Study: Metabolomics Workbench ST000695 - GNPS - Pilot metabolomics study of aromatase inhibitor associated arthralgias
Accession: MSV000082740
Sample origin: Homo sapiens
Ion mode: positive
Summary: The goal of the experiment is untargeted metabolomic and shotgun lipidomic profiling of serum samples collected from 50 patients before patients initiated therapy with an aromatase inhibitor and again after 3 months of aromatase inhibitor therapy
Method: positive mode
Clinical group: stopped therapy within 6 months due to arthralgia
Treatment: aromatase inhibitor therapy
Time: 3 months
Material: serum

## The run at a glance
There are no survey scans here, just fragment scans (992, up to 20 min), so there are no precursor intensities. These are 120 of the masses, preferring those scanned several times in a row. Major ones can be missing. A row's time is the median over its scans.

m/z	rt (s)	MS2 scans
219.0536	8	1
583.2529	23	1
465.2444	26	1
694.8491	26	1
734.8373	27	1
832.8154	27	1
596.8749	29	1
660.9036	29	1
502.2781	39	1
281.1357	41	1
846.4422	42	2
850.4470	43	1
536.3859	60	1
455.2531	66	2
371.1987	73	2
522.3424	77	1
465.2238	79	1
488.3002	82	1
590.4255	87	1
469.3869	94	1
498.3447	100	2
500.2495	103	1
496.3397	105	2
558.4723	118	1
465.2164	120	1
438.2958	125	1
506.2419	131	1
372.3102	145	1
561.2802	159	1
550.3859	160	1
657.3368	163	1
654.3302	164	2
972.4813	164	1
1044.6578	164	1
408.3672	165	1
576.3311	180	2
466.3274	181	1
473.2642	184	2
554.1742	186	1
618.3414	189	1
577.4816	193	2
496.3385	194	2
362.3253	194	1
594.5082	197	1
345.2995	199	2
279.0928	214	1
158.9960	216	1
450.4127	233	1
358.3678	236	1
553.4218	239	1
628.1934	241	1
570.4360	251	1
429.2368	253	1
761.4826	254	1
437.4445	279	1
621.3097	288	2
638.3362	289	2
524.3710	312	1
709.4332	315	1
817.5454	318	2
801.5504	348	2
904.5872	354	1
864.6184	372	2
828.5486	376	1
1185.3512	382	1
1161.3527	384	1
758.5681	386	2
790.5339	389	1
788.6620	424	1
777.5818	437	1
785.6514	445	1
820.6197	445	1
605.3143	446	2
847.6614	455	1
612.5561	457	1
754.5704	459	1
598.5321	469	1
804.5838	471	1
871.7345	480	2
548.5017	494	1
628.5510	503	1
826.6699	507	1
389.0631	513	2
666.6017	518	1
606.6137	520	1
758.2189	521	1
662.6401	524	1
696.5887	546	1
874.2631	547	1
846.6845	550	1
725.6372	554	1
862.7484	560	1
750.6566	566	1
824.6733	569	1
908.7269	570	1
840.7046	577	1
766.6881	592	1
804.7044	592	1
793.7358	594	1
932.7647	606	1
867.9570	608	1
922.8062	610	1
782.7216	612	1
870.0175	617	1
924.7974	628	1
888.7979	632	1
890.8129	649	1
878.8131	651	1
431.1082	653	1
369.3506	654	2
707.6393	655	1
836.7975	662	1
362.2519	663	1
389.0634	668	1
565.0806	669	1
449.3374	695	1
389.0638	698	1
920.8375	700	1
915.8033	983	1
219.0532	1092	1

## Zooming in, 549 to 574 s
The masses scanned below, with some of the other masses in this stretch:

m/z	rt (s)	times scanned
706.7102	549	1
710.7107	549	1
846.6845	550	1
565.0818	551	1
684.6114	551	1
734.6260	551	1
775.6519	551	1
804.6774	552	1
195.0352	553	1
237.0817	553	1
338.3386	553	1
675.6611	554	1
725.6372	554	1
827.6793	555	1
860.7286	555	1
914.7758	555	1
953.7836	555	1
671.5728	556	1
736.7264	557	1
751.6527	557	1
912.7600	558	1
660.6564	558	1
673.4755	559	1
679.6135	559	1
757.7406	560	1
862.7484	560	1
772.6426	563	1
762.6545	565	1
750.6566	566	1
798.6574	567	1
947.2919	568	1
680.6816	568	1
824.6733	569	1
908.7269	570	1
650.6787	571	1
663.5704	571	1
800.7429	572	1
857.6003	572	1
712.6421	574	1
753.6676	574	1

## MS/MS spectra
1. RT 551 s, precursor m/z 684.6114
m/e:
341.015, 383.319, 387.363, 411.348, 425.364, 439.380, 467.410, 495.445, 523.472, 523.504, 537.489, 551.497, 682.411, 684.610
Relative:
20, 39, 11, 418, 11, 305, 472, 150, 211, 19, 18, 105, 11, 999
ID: Assigned product ions: 523.472 C33H63O4+, 467.410 C29H55O4+, 439.380 C27H51O4+, 411.348 C25H47O4+. triacylglycerol; TG 38:0; C41H78O6; [M+NH4]+. Only the total of carbons and double bonds is known.

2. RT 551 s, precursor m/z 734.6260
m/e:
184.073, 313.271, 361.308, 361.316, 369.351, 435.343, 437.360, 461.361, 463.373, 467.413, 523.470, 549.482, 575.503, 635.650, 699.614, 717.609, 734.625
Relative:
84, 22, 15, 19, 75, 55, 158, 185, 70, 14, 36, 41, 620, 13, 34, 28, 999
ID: Assigned product ions: 575.503 C37H67O4+, 461.361 C29H49O4+. [M+NH4]+ of TG 42:3, C45H80O6 (rule-based lipid annotation).

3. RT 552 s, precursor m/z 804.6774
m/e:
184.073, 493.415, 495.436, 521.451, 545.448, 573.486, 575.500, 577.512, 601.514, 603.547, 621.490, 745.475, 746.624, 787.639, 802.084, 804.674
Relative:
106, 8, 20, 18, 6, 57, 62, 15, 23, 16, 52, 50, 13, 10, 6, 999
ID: Level 3: PC O-38:0 | C46H94NO7P | [M+H]+. Only the total of carbons and double bonds is known.

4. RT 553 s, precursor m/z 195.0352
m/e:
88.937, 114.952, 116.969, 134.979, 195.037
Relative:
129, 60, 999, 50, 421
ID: Reads as inorganic or metal-containing ion.

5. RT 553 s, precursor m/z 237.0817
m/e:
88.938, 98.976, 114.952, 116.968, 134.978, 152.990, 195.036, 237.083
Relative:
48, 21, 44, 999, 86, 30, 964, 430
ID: Reads as inorganic or metal-containing ion.

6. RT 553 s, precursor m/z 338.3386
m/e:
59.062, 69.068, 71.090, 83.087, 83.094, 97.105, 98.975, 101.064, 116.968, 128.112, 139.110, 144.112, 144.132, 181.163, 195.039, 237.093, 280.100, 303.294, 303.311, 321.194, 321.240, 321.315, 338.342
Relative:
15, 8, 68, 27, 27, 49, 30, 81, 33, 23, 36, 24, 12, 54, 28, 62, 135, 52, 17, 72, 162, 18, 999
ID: Neutral losses: NH3 to 321.315. Ion formula probably C22H44NO+. This scan alone may not settle the call.

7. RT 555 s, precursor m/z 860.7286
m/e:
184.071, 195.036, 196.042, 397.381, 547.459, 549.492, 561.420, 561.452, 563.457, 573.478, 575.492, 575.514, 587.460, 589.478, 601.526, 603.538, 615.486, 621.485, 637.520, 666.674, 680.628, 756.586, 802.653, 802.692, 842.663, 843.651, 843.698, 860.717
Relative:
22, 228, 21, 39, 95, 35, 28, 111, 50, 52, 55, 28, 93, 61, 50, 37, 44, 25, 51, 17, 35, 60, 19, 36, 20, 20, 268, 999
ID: The ion is C53H98NO7+. This scan alone may not settle the call.

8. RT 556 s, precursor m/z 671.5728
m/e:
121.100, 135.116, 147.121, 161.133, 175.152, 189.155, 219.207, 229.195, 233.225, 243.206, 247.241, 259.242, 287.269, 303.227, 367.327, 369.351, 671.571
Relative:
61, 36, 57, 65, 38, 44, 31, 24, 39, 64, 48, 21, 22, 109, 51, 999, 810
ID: Peaks explained: 369.351 C27H45+, 161.133 C12H17+, 121.100 C9H13+. Likely the lipid CE 20:5 (C47H74O2, [M+H]+).

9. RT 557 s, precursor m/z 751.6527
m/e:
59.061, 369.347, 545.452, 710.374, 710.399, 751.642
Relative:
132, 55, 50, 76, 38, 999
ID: Ion formula probably C45H87N2O6+. This ion alone may not settle the call.

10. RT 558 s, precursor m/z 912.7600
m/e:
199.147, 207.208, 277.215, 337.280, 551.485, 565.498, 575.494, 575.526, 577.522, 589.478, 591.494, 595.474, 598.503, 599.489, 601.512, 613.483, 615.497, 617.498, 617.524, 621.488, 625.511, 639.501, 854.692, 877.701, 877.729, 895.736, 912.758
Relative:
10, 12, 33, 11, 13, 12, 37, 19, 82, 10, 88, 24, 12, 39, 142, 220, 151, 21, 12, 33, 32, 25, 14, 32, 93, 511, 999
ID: Neutral losses: NH3 to 895.736, H2O + NH3 to 877.729. Assigned product ions: 895.736 C57H99O7+, 613.483 C39H65O5+. Ion formula probably C57H102NO7+.

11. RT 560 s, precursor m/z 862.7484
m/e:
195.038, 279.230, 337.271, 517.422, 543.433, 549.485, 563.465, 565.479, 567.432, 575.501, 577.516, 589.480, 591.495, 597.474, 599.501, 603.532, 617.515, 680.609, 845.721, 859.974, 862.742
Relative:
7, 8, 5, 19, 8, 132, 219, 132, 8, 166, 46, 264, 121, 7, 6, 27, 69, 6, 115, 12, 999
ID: Neutral losses: NH3 to 845.721. C53H100NO7+; most likely C53H96O7 as [M+NH4]+. No structure assigned.

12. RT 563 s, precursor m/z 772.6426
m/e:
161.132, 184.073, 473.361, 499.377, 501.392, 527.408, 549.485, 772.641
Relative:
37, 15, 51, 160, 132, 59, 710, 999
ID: Fragment formulas: 549.485 C35H65O4+, 501.392 C32H53O4+, 499.377 C32H51O4+. Ion formula probably C48H86NO6+.

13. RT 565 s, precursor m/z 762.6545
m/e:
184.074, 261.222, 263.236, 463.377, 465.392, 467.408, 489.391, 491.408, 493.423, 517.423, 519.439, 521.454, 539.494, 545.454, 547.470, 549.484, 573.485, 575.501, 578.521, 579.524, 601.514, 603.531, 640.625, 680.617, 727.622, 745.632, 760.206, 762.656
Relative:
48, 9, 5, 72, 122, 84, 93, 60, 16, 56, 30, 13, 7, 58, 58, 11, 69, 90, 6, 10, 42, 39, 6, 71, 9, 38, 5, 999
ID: Fragment formulas: 575.501 C37H67O4+, 489.391 C31H53O4+, 467.408 C29H55O4+, 465.392 C29H53O4+. Formula only (level 4): ion C47H88NO6+; adduct uncertain.

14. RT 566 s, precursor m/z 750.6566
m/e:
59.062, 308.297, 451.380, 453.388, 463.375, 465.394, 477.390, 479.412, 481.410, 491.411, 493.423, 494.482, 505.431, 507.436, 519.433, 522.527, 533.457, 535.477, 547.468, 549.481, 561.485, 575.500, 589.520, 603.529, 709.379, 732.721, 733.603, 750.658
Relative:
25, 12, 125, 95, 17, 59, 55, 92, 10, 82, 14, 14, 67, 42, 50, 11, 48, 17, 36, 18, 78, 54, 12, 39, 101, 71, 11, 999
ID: Ion formula probably C46H88NO6+. This scan alone may not settle the call.

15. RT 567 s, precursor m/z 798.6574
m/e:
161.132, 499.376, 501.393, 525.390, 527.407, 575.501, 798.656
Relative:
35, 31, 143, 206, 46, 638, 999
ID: Assigned product ions: 575.501 C37H67O4+, 525.390 C34H53O4+, 501.393 C32H53O4+. Ion formula probably C50H88NO6+.

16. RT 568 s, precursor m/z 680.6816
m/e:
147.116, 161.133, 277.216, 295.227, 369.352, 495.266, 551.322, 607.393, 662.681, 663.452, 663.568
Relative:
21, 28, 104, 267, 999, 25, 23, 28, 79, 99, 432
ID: Assigned product ions: 662.681 C44H88NO2+, 369.352 C27H45+. The ion is C44H90NO3+. Likely class: Sphingolipids.

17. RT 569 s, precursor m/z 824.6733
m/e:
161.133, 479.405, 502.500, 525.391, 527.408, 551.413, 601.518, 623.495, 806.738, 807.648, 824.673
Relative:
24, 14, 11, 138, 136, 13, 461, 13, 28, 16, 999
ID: Fragment formulas: 601.518 C39H69O4+, 525.391 C34H53O4+. Ion formula probably C52H90NO6+.

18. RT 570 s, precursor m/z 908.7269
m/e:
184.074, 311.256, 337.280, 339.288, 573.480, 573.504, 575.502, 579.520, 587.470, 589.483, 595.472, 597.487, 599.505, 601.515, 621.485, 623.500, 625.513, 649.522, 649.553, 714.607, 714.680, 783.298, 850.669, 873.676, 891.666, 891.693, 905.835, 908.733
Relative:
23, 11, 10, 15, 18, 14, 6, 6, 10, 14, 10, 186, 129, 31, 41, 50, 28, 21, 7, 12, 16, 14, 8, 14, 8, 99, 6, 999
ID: Assigned product ions: 599.505 C39H67O4+, 597.487 C39H65O4+. C57H98NO7+; most likely C57H94O7 as [M+NH4]+. No structure assigned.

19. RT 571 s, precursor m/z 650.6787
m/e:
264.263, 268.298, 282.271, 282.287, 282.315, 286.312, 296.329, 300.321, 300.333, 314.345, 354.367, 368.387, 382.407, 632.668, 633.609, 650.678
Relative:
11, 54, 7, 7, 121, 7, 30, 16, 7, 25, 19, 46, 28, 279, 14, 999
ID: Assigned ions: 632.668 C43H86NO+, 368.387 C24H50NO+, 282.315 C19H40N+, 268.298 C18H38N+. C43H88NO2+; most likely C43H87NO2 as [M+H]+. No structure assigned.
Candidates for C43H87NO2 [M+H]+, with the chance of each: CCCCCCCCCCCCCCCCCCCCCCCC(=O)NC(CC)C(O)CCCCCCCCCCCCCCC (in silico), p=8%; CCCCCCCCCCCCCCCCCCCCCCCC(=O)NC(C)C(O)CCCCCCCCCCCCCCCC (in silico), p=7%; something else, p=85%

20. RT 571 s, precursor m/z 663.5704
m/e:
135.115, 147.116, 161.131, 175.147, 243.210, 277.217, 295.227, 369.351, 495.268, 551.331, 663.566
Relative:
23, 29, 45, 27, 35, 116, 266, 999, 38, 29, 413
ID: C45H75O3+; most likely C45H74O3 as [M+H]+. No structure assigned.
Candidates for C45H74O3 [M+H]+, with the chance of each: CCCCCc1oc(CCCCCCC(=O)OC2CCC3(C)C(=CCC4C3CCC3(C)C(C(C)CCCC(C)C)CCC43)C2)c(C)c1C, p=14%; something else, p=86%

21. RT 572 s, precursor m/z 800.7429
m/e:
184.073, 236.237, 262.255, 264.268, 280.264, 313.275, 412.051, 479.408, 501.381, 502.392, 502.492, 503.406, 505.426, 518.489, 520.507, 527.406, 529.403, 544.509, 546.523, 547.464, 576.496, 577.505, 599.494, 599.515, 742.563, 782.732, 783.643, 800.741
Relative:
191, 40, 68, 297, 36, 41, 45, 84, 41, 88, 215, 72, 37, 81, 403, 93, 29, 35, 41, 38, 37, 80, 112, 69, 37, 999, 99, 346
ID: Neutral losses: H2O to 782.732. Peaks explained: 782.732 C52H96NO3+, 520.507 C34H66NO2+, 264.268 C18H34N+. C52H98NO4+; most likely C52H97NO4 as [M+H]+. No structure assigned.
Candidates for C52H97NO4 [M+H]+, with the chance of each: CCCCCC=CCC=CCCCCCCCC(=O)OCC(NC(=O)CCCCCCCCCCCCCCC)C(O)C=CCCCCCCCCCCCCC (in silico), p=18%; something else, p=82%

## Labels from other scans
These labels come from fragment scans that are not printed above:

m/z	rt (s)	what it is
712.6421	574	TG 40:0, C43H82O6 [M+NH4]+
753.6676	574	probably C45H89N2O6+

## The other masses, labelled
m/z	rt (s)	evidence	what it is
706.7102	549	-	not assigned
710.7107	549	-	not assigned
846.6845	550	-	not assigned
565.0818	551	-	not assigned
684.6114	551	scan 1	TG 38:0, C41H78O6 [M+NH4]+
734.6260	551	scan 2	TG 42:3, C45H80O6 [M+NH4]+
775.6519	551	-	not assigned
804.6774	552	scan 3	PC O-38:0, C46H94NO7P [M+H]+
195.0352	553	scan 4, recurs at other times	probably an inorganic or metal-containing ion (perhaps background, or a peak's tail)
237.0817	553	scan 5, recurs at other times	probably an inorganic or metal-containing ion (perhaps background, or a peak's tail)
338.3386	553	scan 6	tentatively C22H44NO+
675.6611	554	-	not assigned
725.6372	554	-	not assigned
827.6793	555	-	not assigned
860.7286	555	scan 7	probably C53H98NO7+
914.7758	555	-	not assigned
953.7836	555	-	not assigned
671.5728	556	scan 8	likely CE 20:5, C47H74O2 [M+H]+
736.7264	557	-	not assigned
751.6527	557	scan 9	tentatively C45H87N2O6+
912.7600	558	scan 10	tentatively C57H102NO7+
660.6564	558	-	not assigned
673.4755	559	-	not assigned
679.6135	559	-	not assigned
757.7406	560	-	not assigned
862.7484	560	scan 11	probably C53H96O7 [M+NH4]+
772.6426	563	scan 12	tentatively C48H86NO6+
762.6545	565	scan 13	C47H88NO6+
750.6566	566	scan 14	tentatively C46H88NO6+
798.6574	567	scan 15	tentatively C50H88NO6+
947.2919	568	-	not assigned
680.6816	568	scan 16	C44H90NO3+
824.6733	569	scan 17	tentatively C52H90NO6+
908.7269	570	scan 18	probably C57H94O7 [M+NH4]+
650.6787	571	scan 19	probably C43H87NO2 [M+H]+
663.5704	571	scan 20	probably C45H74O3 [M+H]+
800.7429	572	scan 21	probably C52H97NO4 [M+H]+
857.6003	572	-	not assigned